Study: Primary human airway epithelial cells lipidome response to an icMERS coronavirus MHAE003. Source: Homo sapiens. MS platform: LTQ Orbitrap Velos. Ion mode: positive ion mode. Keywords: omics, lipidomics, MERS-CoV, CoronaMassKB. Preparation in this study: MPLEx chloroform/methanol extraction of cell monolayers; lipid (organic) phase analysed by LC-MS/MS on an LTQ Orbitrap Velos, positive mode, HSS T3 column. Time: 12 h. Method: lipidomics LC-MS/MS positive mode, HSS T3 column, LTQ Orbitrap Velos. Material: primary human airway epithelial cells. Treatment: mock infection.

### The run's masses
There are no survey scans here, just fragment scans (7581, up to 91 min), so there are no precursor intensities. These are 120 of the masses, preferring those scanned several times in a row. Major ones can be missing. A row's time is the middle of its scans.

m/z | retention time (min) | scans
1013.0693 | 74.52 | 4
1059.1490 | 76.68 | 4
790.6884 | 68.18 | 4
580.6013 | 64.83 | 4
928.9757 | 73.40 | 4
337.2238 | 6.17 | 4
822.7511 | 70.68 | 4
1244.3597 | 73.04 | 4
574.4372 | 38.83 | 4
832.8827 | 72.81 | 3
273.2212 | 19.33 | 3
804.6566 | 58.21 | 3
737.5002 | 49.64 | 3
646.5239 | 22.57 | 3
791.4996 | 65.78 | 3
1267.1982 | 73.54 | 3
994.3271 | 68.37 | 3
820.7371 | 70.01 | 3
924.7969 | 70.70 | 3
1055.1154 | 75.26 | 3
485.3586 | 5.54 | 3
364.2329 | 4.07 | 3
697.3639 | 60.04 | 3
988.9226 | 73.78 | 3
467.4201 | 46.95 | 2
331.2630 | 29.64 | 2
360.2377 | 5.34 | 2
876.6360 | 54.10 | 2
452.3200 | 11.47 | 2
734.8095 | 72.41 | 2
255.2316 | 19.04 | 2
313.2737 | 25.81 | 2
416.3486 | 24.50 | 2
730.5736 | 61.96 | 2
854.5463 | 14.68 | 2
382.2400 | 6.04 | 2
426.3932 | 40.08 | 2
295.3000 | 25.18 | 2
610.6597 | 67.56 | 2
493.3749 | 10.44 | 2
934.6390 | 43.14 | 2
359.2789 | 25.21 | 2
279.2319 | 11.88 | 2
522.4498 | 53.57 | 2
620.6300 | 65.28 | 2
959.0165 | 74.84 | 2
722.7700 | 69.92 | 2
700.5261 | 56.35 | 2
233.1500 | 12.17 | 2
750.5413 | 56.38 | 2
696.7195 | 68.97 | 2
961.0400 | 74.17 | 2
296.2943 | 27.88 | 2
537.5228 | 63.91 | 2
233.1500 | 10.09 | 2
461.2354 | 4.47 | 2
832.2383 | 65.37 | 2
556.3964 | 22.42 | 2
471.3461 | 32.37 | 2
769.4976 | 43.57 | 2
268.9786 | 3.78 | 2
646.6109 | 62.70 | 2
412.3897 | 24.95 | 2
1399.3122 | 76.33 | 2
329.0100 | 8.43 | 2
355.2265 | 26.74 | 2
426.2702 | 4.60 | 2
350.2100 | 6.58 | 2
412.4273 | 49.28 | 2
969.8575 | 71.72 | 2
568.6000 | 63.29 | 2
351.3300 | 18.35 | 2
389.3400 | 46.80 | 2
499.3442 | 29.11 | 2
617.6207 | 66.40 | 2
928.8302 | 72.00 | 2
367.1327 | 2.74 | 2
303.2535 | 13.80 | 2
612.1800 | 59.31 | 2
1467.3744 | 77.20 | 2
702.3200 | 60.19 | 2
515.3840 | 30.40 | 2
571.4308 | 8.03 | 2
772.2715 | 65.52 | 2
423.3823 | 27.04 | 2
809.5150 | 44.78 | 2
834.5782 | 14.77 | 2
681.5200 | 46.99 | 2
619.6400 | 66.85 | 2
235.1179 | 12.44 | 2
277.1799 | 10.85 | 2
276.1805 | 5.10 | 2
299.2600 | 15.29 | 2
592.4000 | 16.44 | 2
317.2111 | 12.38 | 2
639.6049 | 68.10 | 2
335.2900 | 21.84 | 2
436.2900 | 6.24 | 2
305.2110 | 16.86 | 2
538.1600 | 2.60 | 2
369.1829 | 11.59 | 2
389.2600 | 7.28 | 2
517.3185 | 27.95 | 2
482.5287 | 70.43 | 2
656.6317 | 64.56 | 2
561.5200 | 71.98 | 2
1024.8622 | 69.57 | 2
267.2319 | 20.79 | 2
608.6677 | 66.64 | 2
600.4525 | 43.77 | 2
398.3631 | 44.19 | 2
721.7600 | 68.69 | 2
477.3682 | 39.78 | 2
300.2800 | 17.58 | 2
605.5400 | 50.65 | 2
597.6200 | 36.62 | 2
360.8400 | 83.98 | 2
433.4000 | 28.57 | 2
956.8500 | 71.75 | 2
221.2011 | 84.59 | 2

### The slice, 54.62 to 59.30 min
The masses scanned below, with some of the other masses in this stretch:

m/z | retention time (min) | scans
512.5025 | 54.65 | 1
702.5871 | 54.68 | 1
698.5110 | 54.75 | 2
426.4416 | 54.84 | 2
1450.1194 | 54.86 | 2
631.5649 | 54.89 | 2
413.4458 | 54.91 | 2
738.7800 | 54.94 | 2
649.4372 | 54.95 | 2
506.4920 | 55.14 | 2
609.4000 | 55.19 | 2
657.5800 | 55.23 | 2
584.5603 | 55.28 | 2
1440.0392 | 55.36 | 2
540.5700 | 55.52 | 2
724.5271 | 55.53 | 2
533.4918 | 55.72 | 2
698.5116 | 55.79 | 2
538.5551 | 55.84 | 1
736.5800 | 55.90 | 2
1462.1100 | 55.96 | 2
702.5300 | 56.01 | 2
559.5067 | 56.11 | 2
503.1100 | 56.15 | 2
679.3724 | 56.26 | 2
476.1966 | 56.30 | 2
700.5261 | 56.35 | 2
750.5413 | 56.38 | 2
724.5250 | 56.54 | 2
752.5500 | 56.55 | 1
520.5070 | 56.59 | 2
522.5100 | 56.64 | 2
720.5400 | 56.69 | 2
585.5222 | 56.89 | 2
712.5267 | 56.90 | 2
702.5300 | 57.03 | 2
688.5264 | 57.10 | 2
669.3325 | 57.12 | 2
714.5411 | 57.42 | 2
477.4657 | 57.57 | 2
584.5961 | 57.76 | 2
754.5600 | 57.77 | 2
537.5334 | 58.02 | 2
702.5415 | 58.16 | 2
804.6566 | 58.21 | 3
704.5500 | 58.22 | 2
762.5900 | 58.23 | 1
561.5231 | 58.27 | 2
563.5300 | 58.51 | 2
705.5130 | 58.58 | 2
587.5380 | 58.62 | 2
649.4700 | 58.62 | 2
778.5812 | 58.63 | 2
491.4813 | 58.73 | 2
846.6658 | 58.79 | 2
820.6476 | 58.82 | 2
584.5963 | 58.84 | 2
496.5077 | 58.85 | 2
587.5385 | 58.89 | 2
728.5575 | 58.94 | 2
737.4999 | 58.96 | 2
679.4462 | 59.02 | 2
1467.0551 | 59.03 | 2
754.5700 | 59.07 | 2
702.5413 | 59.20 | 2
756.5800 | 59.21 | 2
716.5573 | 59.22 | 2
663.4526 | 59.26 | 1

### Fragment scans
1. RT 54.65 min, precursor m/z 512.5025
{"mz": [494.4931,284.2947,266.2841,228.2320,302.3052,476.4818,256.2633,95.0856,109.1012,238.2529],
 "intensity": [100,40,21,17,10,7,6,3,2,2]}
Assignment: Fragment formulas: 494.4931 C32H64NO2+, 284.2947 C18H38NO+, 266.2841 C18H36N+. Cer 32:0;O2, C32H65NO3, [M+H]+ (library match). Only the total of carbons and double bonds is known.

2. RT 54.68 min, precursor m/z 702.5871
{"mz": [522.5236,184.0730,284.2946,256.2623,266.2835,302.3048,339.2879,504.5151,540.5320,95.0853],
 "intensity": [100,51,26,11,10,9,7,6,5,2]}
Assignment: Assigned product ions: 522.5236 C34H68NO2+, 504.5151 C34H66NO+, 302.3048 C18H40NO2+, 284.2946 C18H38NO+, 266.2835 C18H36N+, 256.2623 C16H34NO+. C40H79NO8, seen as [M+H]+: HexCer 34:0;O2. Only the total of carbons and double bonds is known.

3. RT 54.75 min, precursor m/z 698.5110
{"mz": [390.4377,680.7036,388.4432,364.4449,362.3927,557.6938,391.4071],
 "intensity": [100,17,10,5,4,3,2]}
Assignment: The ion is C39H73NO7P+. This scan alone may not settle the call.

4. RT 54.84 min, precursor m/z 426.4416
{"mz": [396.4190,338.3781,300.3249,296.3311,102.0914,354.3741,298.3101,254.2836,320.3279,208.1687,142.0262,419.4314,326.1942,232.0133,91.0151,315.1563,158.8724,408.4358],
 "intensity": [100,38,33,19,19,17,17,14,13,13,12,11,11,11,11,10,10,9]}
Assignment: Candidate ion formulas, none certain: C26H56N3O+ 0.20.

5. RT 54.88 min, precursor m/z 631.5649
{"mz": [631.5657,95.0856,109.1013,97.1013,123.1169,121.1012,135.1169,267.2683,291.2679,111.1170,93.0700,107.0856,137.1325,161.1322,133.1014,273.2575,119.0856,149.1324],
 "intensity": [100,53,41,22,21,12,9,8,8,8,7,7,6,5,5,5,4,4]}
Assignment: Ion formula probably C41H75O4+.

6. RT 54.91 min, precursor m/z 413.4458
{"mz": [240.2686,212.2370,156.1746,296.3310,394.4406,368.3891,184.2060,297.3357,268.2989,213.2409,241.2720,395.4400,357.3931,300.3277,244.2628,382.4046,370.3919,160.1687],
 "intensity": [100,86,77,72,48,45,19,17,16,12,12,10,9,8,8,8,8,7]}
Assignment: Mass differences fit C2H7N to 368.3891. Fragments with one fitting formula: 160.1687 C9H22NO+, 156.1746 C10H22N+. Candidate ion formulas, none certain: C26H57N2O+ 0.43.

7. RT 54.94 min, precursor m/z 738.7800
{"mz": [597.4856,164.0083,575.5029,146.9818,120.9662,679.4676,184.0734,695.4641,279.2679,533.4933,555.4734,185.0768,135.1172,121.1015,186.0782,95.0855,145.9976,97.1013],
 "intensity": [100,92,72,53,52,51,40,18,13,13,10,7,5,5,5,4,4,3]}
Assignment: Fragments with one fitting formula: 135.1172 C10H15+, 121.1015 C9H13+.

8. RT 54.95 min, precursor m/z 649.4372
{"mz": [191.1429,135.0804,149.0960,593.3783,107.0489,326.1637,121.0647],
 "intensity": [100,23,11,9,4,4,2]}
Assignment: Fragment formulas: 593.3783 C37H54O4P+, 191.1429 C13H19O+, 149.0960 C10H13O+, 135.0804 C9H11O+, 107.0489 C7H7O+. Ion formula probably C41H62O4P+. Estimated probability 0.66.

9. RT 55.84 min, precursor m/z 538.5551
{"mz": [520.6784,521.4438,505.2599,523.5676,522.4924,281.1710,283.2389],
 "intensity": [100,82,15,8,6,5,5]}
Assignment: Ion formula probably C35H72NO2+.

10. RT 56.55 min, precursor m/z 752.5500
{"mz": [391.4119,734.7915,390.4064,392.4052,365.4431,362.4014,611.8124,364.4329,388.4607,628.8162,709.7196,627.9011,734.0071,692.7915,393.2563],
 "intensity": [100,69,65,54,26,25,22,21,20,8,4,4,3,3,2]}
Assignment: Ion formula probably C43H77NO7P+. What was isolated is the M+2 isotope of that ion.

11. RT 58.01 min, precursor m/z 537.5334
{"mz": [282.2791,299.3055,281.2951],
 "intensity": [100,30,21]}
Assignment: Assigned ions: 299.3055 C18H39N2O+, 282.2791 C18H36NO+, 281.2951 C18H37N2+. [M+H]+ of C34H68N2O2; probably N-[2-(hexadecanoylamino)ethyl]hexadecanamide, CCCCCCCCCCCCCCCC(=O)NCCNC(=O)CCCCCCCCCCCCCCC or a near isomer. Estimated probability 0.73.

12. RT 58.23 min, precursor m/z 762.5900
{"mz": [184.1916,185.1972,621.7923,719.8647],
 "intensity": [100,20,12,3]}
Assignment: Ion formula probably C42H83NO8P+. What was isolated is the M+2 isotope of that ion.

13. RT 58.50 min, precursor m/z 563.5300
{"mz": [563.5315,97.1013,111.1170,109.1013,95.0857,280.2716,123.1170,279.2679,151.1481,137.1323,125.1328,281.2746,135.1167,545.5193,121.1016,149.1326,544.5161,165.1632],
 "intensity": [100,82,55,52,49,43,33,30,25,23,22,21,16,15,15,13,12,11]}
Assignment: Mass differences fit H2O to 545.5193. Fragments with one fitting formula: 123.1170 C9H15+, 111.1170 C8H15+, 109.1013 C8H13+, 97.1013 C7H13+, 95.0857 C7H11+.

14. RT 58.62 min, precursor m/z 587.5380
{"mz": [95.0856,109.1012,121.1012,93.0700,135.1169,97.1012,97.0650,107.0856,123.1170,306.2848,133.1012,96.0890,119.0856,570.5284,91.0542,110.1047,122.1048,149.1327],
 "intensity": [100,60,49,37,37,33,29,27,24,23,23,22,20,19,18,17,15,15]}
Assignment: Assigned product ions: 135.1169 C10H15+, 121.1012 C9H13+, 109.1012 C8H13+, 97.1012 C7H13+, 95.0856 C7H11+, 93.0700 C7H9+. Ion formula probably C39H71O3+. Estimated probability 0.71.

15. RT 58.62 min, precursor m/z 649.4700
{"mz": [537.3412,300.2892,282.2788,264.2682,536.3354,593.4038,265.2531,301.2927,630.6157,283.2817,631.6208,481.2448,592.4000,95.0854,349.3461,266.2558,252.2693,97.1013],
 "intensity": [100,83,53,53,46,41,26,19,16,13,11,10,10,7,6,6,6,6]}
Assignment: Fragments with one fitting formula: 97.1013 C7H13+, 95.0854 C7H11+.

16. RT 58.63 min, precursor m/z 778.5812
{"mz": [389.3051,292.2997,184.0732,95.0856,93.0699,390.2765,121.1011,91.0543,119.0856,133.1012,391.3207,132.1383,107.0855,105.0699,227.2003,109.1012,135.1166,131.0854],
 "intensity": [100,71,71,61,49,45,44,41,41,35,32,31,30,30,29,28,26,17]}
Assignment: Fragments with one fitting formula: 121.1011 C9H13+, 119.0856 C9H11+, 95.0856 C7H11+, 93.0699 C7H9+, 91.0543 C7H7+.

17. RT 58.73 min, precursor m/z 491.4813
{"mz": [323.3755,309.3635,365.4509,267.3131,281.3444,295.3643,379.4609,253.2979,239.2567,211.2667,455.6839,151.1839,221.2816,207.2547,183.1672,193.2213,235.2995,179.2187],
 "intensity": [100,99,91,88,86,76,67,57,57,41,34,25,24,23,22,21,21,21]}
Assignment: Ion formula probably C33H63O2+. This scan alone may not settle the call. Much of the strong signal is not assigned to this ion.

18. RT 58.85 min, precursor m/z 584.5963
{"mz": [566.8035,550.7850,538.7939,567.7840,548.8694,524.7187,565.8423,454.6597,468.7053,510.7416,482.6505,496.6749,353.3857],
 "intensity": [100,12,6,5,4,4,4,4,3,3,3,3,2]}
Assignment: Ion formula probably C37H78NO3+. This scan alone may not settle the call. Much of the strong signal is not assigned to this ion.

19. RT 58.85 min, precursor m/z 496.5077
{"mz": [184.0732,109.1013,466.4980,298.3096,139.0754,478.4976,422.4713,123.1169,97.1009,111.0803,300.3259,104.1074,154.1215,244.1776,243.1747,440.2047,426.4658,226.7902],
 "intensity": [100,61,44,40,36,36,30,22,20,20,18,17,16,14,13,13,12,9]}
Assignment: Mass differences fit H2O to 478.4976, CH2O to 466.4980. Fragments with one fitting formula: 123.1169 C9H15+, 109.1013 C8H13+, 104.1074 C5H14NO+, 97.1009 C7H13+.

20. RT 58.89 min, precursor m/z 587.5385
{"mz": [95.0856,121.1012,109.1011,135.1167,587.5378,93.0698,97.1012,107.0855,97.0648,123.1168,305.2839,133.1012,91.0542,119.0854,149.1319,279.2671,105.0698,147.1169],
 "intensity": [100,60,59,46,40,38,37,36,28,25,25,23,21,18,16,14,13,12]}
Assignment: Assigned product ions: 135.1167 C10H15+, 121.1012 C9H13+, 109.1011 C8H13+, 97.1012 C7H13+, 95.0856 C7H11+, 93.0698 C7H9+. Ion formula probably C39H71O3+. Estimated probability 0.71.

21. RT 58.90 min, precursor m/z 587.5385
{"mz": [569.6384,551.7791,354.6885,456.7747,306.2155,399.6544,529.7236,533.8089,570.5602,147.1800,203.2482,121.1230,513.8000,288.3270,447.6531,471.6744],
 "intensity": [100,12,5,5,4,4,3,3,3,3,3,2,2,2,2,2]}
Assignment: Ion formula probably C39H71O3+. This scan alone may not settle the call. Much of the strong signal is not assigned to this ion.

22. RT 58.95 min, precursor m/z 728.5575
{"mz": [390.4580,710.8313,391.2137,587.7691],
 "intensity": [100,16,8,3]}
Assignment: Ion formula probably C41H79NO7P+. Much of the strong signal is not assigned to this ion.

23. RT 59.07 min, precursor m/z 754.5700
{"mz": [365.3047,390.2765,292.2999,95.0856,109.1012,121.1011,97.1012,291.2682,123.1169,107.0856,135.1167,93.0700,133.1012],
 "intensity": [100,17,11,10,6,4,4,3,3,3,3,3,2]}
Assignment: Fragment formulas: 365.3047 C23H41O3+, 292.2999 C20H38N+, 121.1011 C9H13+, 109.1012 C8H13+, 95.0856 C7H11+. The ion is C43H81NO7P+. Estimated probability 0.99.

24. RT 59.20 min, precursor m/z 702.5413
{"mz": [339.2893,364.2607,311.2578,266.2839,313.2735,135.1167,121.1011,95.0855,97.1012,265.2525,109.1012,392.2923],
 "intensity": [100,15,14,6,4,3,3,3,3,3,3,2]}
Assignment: Fragment formulas: 364.2607 C18H39NO4P+, 339.2893 C21H39O3+, 313.2735 C19H37O3+, 311.2578 C19H35O3+, 266.2839 C18H36N+. Ion C39H77NO7P+, likely [M+H]+ of C39H76NO7P; structure open. Estimated probability 0.99.

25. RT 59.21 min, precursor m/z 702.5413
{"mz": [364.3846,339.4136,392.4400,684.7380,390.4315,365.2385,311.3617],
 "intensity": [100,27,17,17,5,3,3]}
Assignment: Ion formula probably C39H77NO7P+. This scan alone may not settle the call. Much of the strong signal is not assigned to this ion.

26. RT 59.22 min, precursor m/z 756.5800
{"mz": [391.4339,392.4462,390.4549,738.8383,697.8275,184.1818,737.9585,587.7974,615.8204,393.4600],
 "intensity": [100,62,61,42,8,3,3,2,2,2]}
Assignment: Ion formula probably C43H81NO7P+. What was isolated is the M+2 isotope of that ion.

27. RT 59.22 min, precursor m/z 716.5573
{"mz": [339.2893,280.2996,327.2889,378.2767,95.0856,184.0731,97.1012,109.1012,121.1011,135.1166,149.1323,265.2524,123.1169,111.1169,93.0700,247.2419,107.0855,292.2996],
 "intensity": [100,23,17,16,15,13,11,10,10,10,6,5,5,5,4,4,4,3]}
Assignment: Peaks explained: 339.2893 C21H39O3+, 280.2996 C19H38N+. The ion is C40H79NO7P+. Estimated probability 1.00.

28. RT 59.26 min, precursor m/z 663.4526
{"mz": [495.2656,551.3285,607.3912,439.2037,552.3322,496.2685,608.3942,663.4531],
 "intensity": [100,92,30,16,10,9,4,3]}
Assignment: Mass differences fit C4H8 to 607.3912. Assigned product ions: 551.3285 C34H48O4P+, 495.2656 C30H40O4P+. [M+H]+ of C42H63O4P; probably Tris(2,4-di-tert-butylphenyl)phosphate, CC(C)(C)c1ccc(OP(=O)(Oc2ccc(C(C)(C)C)cc2C(C)(C)C)Oc2ccc(C(C)(C)C)cc2C(C)(C)C)c(C(C)(C)C)c1 or a near isomer. Estimated probability 0.75.
Chance of each structure for C42H63O4P [M+H]+: Tris(2,4-di-tert-butylphenyl)phosphate, CC(C)(C)c1ccc(OP(=O)(Oc2ccc(C(C)(C)C)cc2C(C)(C)C)Oc2ccc(C(C)(C)C)cc2C(C)(C)C)c(C(C)(C)C)c1 42%; none of these 58%

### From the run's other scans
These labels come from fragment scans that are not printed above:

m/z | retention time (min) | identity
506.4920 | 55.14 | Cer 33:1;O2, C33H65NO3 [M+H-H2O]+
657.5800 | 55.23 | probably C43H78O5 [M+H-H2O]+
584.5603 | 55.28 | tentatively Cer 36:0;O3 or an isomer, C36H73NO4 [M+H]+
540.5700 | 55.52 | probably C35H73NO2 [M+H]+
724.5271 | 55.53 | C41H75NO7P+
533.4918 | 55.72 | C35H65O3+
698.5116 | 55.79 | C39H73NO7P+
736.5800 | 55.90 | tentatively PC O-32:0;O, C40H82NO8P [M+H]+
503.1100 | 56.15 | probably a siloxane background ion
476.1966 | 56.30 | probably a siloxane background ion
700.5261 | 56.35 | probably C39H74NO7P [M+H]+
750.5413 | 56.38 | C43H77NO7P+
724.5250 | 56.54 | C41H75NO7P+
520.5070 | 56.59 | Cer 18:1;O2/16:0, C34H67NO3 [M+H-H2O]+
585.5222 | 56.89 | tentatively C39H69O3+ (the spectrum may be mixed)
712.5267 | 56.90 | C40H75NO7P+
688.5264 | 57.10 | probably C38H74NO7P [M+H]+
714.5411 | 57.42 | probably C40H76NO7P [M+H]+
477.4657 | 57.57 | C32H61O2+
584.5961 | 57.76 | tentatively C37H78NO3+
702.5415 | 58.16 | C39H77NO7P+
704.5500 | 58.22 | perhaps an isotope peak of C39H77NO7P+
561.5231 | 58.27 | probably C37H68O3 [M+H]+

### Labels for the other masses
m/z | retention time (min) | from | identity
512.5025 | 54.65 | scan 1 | putatively Cer 32:0;O2, C32H65NO3 [M+H]+
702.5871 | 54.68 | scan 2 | putatively HexCer 34:0;O2, C40H79NO8 [M+H]+
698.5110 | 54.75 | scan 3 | probably C39H73NO7P+
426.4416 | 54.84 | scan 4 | no label
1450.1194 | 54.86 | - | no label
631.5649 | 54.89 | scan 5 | tentatively C41H75O4+
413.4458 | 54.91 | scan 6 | no label
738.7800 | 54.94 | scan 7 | no label
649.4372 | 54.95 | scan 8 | tentatively C41H62O4P+
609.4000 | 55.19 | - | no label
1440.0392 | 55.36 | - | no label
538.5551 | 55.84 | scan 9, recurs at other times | tentatively C35H72NO2+ (perhaps background, or a peak's tail)
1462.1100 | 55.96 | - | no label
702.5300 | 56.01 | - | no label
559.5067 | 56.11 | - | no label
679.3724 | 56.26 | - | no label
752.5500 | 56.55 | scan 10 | perhaps an isotope peak of C43H77NO7P+
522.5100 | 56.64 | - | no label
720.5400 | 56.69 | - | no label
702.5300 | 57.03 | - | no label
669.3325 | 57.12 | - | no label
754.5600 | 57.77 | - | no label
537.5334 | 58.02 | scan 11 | likely N-[2-(hexadecanoylamino)ethyl]hexadecanamide or an isomer, C34H68N2O2 [M+H]+, usually a lab contaminant
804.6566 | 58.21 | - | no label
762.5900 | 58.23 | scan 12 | perhaps an isotope peak of C42H83NO8P+
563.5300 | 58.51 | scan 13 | no label
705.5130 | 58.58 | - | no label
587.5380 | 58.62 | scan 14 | tentatively C39H71O3+
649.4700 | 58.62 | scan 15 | no label
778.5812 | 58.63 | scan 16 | no label
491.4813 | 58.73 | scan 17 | tentatively C33H63O2+ (the spectrum may be mixed)
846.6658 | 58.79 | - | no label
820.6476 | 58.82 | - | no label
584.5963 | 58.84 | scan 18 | tentatively C37H78NO3+ (the spectrum may be mixed)
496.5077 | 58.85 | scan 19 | no label
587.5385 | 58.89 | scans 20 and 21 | tentatively C39H71O3+
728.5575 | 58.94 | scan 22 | tentatively C41H79NO7P+ (the spectrum may be mixed)
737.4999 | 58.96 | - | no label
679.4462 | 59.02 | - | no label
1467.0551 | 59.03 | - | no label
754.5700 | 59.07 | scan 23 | C43H81NO7P+
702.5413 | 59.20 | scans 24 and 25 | probably C39H76NO7P [M+H]+
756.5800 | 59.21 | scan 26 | perhaps an isotope peak of C43H81NO7P+
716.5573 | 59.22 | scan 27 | C40H79NO7P+
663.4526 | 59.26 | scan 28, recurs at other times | likely Tris(2,4-di-tert-butylphenyl)phosphate or an isomer, C42H63O4P [M+H]+, usually a lab contaminant (perhaps background, or a peak's tail)